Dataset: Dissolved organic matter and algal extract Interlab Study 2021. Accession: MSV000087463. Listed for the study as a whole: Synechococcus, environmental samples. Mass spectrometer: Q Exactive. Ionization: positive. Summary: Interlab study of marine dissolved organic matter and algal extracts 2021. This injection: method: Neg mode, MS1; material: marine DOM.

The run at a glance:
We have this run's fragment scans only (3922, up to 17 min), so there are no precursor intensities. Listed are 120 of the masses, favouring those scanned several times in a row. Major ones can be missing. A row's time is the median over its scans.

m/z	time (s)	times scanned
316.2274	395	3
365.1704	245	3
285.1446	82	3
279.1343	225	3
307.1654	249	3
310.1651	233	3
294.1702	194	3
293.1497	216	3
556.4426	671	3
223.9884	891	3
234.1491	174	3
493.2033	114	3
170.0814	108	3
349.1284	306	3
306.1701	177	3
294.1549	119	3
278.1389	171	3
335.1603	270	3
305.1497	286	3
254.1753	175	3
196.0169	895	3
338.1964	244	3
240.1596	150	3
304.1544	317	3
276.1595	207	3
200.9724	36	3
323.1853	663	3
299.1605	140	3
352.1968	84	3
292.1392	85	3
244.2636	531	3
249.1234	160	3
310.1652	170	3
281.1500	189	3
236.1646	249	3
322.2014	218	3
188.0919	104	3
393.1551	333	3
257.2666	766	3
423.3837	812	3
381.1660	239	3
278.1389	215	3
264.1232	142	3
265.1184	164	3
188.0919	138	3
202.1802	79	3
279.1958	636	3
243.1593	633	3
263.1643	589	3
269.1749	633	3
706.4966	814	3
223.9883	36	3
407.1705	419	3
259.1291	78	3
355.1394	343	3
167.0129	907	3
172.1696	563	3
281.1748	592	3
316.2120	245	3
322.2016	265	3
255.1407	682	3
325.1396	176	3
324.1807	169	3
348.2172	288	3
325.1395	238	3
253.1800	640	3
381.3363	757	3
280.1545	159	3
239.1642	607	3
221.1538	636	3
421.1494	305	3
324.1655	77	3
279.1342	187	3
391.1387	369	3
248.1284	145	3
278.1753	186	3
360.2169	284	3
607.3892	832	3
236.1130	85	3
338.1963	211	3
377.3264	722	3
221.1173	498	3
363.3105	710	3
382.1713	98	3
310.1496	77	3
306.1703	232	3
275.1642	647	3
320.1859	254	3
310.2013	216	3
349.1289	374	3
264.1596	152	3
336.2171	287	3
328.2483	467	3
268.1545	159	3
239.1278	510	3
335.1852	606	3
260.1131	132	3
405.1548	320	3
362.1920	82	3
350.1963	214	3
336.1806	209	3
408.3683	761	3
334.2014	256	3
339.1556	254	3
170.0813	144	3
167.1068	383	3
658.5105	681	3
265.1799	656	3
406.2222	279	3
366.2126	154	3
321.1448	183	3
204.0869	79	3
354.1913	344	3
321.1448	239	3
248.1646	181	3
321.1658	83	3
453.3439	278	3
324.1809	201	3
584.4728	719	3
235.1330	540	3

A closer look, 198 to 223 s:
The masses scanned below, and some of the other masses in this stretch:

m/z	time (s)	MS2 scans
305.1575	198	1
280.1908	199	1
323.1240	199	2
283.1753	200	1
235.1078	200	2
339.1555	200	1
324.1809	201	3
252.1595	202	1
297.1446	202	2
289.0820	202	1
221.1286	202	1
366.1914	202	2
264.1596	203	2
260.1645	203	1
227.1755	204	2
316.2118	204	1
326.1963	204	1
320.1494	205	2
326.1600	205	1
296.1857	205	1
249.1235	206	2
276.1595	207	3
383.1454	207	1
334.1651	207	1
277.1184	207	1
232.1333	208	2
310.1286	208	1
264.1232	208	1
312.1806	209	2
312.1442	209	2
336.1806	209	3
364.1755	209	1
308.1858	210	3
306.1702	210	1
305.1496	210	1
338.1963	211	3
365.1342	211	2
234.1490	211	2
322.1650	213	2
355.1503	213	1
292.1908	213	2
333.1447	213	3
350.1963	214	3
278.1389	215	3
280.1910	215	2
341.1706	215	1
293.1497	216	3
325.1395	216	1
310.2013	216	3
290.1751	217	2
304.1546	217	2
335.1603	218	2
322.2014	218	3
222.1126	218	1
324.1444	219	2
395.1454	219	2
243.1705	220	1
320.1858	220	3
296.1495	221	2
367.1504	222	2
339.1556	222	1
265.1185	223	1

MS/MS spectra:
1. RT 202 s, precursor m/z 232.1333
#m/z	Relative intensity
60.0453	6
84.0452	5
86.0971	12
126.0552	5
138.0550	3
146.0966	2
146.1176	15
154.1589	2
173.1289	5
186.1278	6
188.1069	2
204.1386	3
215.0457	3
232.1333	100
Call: The ion is C14H18NO2+. (p = 0.99).
Assigned peaks: 232.1333: precursor | 204.1386: C13H18NO+ (loss of CO) | 188.1069: C12H14NO+ (loss of C2H4O) | 186.1278: C13H16N+ (loss of CH2O2) | 146.0966: C10H12N+ (loss of C4H6O2) | 138.0550: C7H8NO2+ (loss of C7H10) | 126.0552: C6H8NO2+ | 86.0971: C5H12N+ | 84.0452: C4H6NO+ | 60.0453: C2H6NO+

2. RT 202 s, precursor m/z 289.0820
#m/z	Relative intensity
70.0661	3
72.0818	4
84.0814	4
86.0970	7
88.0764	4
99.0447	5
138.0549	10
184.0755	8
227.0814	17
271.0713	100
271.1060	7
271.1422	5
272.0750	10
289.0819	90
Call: The ion is C14H13N2O5+. (p = 0.99).
Assigned peaks: 289.0819: precursor | 271.0713: C14H11N2O4+ (loss of H2O) | 227.0814: C13H11N2O2+ (loss of CH2O3) | 184.0755: C12H10NO+ | 138.0549: C7H8NO2+ | 99.0447: C5H7O2+

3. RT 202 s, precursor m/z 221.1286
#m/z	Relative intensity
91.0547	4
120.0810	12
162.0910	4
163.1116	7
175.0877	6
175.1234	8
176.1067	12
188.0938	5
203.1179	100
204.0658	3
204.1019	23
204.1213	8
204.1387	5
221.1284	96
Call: Ion C12H17N2O2+, likely [M+H]+ of C12H16N2O2; structure open. (p = 0.84).
Assigned peaks: 221.1284: precursor | 204.1019: C12H14NO2+ (loss of NH3) | 203.1179: C12H15N2O+ (loss of H2O) | 176.1067: C11H14NO+ (loss of CH3NO) | 175.1234: C11H15N2+ (loss of CH2O2) | 175.0877: C10H11N2O+ (loss of C2H6O) | 163.1116: C11H15O+ (loss of CH2N2O) | 120.0810: C8H10N+

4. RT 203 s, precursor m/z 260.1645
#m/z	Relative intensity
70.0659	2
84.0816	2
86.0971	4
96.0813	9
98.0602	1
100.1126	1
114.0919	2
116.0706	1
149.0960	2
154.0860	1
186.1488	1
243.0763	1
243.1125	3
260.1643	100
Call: The ion is C16H22NO2+. (p = 1.00).
Assigned peaks: 260.1643: precursor | 154.0860: C8H12NO2+ | 149.0960: C10H13O+ | 116.0706: C5H10NO2+ | 114.0919: C6H12NO+ | 100.1126: C6H14N+ | 98.0602: C5H8NO+ | 96.0813: C6H10N+ | 86.0971: C5H12N+ | 84.0816: C5H10N+ | 70.0659: C4H8N+

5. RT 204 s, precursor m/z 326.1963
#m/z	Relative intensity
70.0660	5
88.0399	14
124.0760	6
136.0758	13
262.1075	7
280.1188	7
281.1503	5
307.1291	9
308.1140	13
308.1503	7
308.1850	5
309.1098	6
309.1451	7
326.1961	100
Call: Best ion formula, uncertain: C17H28NO5+. This scan alone may not settle the call.

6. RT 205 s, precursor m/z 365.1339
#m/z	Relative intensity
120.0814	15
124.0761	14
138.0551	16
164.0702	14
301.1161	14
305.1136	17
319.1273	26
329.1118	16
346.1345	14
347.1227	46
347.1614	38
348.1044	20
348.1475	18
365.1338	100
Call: Best ion formula, uncertain: C17H21N2O7+. This scan alone may not settle the call.

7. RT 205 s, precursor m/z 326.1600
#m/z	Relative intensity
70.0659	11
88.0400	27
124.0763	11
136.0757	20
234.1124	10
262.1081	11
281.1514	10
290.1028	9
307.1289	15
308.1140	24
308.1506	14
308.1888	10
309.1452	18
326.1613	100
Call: Best ion formula, uncertain: C16H24NO6+. (p = 0.88).
Assigned peaks: 326.1613: precursor | 308.1506: C16H22NO5+ (loss of H2O) | 262.1081: C14H16NO4+ | 234.1124: C13H16NO3+ (loss of C3H8O3) | 136.0757: C8H10NO+ | 124.0763: C7H10NO+ | 88.0400: C3H6NO2+ | 70.0659: C4H8N+

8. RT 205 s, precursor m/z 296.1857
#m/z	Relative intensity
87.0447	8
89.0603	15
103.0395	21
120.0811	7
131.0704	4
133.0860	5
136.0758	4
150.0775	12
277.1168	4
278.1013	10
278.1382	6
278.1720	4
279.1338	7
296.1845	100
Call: Fragments with one fitting formula: 150.0775 C6H8N5+, 136.0758 C8H10NO+, 131.0704 C6H11O3+, 120.0811 C8H10N+, 103.0395 C4H7O3+, 89.0603 C4H9O2+, 87.0447 C4H7O2+. Commonly read as 136.0758 (tyrosine immonium), 120.0811 (phenylalanine immonium), 89.0603 (polyethylene glycol unit), though other structures fit. No formula scored well. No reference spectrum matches.

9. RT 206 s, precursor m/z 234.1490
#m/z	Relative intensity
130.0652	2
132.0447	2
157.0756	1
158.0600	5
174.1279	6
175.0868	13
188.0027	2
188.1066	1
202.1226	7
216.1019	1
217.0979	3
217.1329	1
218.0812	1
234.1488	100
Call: The ion is C14H20NO2+.

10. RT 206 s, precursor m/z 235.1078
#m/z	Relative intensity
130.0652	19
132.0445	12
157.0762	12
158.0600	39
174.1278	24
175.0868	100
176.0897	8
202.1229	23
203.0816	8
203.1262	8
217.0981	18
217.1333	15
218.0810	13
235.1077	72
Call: Ion C12H15N2O3+, likely [M+H]+ of C12H14N2O3; structure open. (p = 0.87).
Ranked candidates for C12H14N2O3 [M+H]+: 15% COC(=O)C(N)CC1C(=O)Nc2ccccc21 (in silico) | 5% COC(=O)CC1c2ccccc2NC(=O)C1N | 5% COC(=O)C1CC2c3ccccc3NOC2N1 | 5% COC(=O)C1CC2(O)c3ccccc3NC2N1 | 70% other
Assigned peaks: 235.1077: precursor | 218.0810: C12H12NO3+ (loss of NH3) | 217.0981: C12H13N2O2+ (loss of H2O) | 203.0816: C11H11N2O2+ (loss of CH4O) | 175.0868: C10H11N2O+ (loss of C2H4O2) | 158.0600: C10H8NO+ (loss of C2H7NO2) | 157.0762: C10H9N2+ (loss of C2H6O3) | 132.0445: C8H6NO+ | 130.0652: C9H8N+

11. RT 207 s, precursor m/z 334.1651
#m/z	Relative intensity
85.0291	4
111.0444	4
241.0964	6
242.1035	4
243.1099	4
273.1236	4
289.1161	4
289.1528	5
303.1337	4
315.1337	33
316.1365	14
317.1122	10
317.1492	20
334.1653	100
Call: Fragments with one fitting formula: 111.0444 C6H7O2+, 85.0291 C4H5O2+. No formula scored well. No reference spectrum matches.

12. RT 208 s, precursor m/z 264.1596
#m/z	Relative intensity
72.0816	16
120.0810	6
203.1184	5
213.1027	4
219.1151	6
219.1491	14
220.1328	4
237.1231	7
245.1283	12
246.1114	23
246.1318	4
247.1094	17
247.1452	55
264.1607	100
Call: Ion C15H22NO3+, likely [M+H]+ of C15H21NO3; structure open.

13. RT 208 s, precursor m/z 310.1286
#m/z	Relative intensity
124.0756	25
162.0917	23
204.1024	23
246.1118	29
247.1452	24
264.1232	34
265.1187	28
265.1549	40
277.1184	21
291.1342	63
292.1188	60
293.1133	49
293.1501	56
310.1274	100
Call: Ion C15H20NO6+, likely [M+H]+ of C15H19NO6; structure open. (p = 0.81).
Assigned peaks: 310.1274: precursor | 292.1188: C15H18NO5+ (loss of H2O) | 264.1232: C14H18NO4+ (loss of CH2O2) | 204.1024: C12H14NO2+ | 162.0917: C10H12NO+ | 124.0756: C7H10NO+

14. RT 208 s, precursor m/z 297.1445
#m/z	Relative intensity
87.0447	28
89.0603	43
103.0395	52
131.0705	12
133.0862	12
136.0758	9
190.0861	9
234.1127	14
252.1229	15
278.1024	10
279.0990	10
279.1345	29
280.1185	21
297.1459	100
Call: Ion C14H21N2O5+, likely [M+NH4]+ of C14H17NO5; structure open. (p = 0.71).
Assigned peaks: 297.1459: precursor | 280.1185: C14H18NO5+ (loss of NH3) | 279.1345: C14H19N2O4+ (loss of H2O) | 252.1229: C13H18NO4+ (loss of CH3NO) | 234.1127: C13H16NO3+ (loss of CH5NO2) | 190.0861: C11H12NO2+ | 136.0758: C8H10NO+ | 131.0705: C6H11O3+ | 103.0395: C4H7O3+ | 89.0603: C4H9O2+ | 87.0447: C4H7O2+

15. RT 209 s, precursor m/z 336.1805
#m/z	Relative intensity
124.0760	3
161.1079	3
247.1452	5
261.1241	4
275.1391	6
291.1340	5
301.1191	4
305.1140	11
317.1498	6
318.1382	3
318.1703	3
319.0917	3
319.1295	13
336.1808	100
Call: Reads as metal adduct ion. (p = 0.58)

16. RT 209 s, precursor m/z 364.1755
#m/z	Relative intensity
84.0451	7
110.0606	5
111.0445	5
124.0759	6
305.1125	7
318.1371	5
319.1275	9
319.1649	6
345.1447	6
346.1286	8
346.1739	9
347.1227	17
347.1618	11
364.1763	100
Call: Fragments with one fitting formula: 124.0759 C7H10NO+, 111.0445 C6H7O2+, 110.0606 C6H8NO+, 84.0451 C4H6NO+. Commonly read as 84.0451 (glutamate or glutamine fragment), though other structures fit. No formula scored well. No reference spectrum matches.

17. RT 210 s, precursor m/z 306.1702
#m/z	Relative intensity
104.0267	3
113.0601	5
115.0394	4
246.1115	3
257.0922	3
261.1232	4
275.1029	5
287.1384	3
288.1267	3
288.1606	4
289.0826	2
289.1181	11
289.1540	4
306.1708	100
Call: Best ion formula, uncertain: C17H24NO4+. This scan alone may not settle the call.

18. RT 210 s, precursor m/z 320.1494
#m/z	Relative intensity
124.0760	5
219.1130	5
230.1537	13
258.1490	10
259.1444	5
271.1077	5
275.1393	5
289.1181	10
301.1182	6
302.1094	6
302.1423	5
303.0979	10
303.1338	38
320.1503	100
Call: Best ion formula, uncertain: C17H22NO5+.

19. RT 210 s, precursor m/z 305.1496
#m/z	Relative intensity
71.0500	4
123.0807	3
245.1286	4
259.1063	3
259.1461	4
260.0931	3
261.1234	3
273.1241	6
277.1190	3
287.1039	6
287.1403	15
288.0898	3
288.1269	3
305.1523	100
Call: Best ion formula, uncertain: C16H21N2O4+. (p = 0.89).
Ranked candidates for C16H20N2O4 [M+H]+: 6% CCC1=C(C=C2NC(=O)C(CCC(=O)O)=C2C)NC(=O)C1C | 4% CCC1C(=O)NC(C=C2NC(=O)C(CCC(=O)O)=C2C)=C1C | 3% CC1CCC2C(OC(=O)C23CCN=N3)C2(C)C(=O)C=CC12O | 87% other
Assigned peaks: 305.1523: precursor | 287.1403: C16H19N2O3+ (loss of H2O) | 277.1190: C14H17N2O4+ (loss of C2H4) | 273.1241: C15H17N2O3+ (loss of CH4O) | 261.1234: C14H17N2O3+ (loss of C2H4O) | 260.0931: C14H14NO4+ (loss of C2H7N) | 245.1286: C14H17N2O2+ (loss of C2H4O2) | 71.0500: C4H7O+

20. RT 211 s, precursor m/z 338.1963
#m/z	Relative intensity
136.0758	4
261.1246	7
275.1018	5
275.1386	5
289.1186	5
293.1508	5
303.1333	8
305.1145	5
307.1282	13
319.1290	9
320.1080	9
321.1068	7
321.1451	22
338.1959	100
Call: The ion is C18H28NO5+. This scan alone may not settle the call.

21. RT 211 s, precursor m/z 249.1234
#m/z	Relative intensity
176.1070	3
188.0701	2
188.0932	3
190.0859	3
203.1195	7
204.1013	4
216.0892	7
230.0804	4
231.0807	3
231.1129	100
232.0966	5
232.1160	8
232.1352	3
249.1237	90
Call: Ion C13H17N2O3+, likely [M+H]+ of C13H16N2O3; structure open. (p = 0.71).
Ranked candidates for C13H16N2O3 [M+H]+: 7% CC1=C(N2CC2)C(=O)C(CCO)=C(N2CC2)C1=O | 7% Cc1c(CO)c2c(n1C)C(=O)C=C(N(C)C)C2=O | 86% other
Assigned peaks: 249.1237: precursor | 232.0966: C13H14NO3+ (loss of NH3) | 231.1129: C13H15N2O2+ (loss of H2O) | 203.1195: C12H15N2O+ (loss of CH2O2)

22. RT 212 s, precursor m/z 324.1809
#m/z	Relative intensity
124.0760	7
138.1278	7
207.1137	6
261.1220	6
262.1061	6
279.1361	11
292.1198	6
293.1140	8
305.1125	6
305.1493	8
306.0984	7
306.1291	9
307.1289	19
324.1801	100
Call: The ion is C17H26NO5+. This scan alone may not settle the call.

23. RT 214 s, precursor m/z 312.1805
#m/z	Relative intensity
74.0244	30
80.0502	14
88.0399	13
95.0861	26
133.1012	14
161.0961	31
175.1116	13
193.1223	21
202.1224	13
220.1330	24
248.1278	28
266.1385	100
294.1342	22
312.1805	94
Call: The ion is C16H26NO5+. (p = 0.99).
Assigned peaks: 312.1805: precursor | 220.1330: C13H18NO2+ (loss of C3H8O3) | 202.1224: C13H16NO+ | 193.1223: C12H17O2+ | 175.1116: C12H15O+ | 161.0961: C11H13O+ | 95.0861: C7H11+ | 88.0399: C3H6NO2+ | 80.0502: C5H6N+ | 74.0244: C2H4NO2+

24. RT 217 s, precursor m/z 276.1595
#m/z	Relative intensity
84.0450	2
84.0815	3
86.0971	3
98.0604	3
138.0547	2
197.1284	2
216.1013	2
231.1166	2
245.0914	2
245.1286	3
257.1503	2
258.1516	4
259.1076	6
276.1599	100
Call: Ion C16H22NO3+, likely [M+H]+ of C16H21NO3; structure open. This scan alone may not settle the call. (p = 0.74).
Assigned peaks: 276.1599: precursor | 138.0547: C7H8NO2+ | 98.0604: C5H8NO+ | 86.0971: C5H12N+ | 84.0815: C5H10N+ | 84.0450: C4H6NO+

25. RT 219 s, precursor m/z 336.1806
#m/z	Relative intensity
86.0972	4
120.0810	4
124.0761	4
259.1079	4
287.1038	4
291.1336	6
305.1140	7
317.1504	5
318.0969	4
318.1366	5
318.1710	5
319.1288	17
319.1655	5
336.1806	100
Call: Losses from the precursor: H2O to 318.1710. Fragments with one fitting formula: 124.0761 C7H10NO+, 120.0810 C8H10N+, 86.0972 C5H12N+. Commonly read as 120.0810 (phenylalanine immonium), 86.0972 (leucine or isoleucine immonium), though other structures fit. No formula scored well. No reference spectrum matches.

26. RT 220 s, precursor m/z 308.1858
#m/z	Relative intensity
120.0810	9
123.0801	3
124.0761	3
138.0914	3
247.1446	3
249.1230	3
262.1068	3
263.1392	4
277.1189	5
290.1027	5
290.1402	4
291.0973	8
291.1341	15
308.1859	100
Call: Best ion formula, uncertain: C17H26NO4+. This ion alone may not settle the call.

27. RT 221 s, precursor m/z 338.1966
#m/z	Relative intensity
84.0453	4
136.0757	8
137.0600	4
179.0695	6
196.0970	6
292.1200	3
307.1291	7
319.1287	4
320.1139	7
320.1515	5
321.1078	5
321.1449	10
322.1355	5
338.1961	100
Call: The ion is C18H28NO5+. This scan alone may not settle the call.

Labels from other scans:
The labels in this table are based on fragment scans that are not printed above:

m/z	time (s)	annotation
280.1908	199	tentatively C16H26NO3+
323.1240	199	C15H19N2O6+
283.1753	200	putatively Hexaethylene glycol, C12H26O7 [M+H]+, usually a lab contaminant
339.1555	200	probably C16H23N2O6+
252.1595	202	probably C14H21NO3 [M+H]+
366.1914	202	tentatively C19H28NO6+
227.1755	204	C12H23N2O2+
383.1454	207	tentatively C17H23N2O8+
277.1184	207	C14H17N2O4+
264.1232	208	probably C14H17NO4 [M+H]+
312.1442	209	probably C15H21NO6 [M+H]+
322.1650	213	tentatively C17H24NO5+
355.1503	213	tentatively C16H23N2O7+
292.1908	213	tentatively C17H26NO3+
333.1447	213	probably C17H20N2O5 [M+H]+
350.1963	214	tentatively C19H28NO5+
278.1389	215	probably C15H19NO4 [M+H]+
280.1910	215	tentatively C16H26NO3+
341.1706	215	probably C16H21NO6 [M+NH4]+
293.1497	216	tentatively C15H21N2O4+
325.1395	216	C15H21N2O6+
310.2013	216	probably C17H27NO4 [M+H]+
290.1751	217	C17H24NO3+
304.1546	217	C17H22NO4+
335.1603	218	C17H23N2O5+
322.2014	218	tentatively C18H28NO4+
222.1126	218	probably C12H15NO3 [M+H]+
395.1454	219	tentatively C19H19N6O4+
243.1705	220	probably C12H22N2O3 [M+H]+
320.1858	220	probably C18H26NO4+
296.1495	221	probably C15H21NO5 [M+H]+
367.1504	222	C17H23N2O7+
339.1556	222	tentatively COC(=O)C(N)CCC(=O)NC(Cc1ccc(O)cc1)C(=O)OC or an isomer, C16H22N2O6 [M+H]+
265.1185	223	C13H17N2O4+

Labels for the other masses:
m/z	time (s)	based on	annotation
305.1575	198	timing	probably [M+Na]+ of the molecule that gives 283.1753 (putatively Hexaethylene glycol), usually a lab contaminant
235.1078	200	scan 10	probably C12H14N2O3 [M+H]+
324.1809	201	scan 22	probably C17H26NO5+
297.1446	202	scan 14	probably C14H17NO5 [M+NH4]+
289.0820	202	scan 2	C14H13N2O5+
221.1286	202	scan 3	probably C12H16N2O2 [M+H]+
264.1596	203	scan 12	probably C15H21NO3 [M+H]+
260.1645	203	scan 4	C16H22NO2+
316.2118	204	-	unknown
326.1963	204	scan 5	tentatively C17H28NO5+
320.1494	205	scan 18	tentatively C17H22NO5+
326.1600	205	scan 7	tentatively C16H24NO6+
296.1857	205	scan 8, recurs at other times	unknown (perhaps background, or a peak's tail)
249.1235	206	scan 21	probably C13H16N2O3 [M+H]+
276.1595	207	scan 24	probably C16H21NO3 [M+H]+
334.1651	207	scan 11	unknown
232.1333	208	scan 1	C14H18NO2+
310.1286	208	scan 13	probably C15H19NO6 [M+H]+
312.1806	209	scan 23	C16H26NO5+
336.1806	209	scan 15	probably a metal adduct ion
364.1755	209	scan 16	unknown
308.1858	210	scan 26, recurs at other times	tentatively C17H26NO4+ (perhaps background, or a peak's tail)
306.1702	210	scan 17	tentatively C17H24NO4+
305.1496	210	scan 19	tentatively C16H21N2O4+
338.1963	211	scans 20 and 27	probably C18H28NO5+
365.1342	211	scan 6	tentatively C17H21N2O7+
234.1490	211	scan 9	probably C14H20NO2+
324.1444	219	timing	probably [M+H]+ of the molecule that gives 341.1706 (C16H21NO6)

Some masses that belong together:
- At 200 s, 2 masses probably come from one molecule, putatively Hexaethylene glycol (C12H26O7), usually a lab contaminant: 283.1753 [M+H]+ and 305.1575 [M+Na]+.
- At 215 s, 2 masses probably come from one molecule, C16H21NO6: 341.1706 [M+NH4]+ and 324.1444 [M+H]+.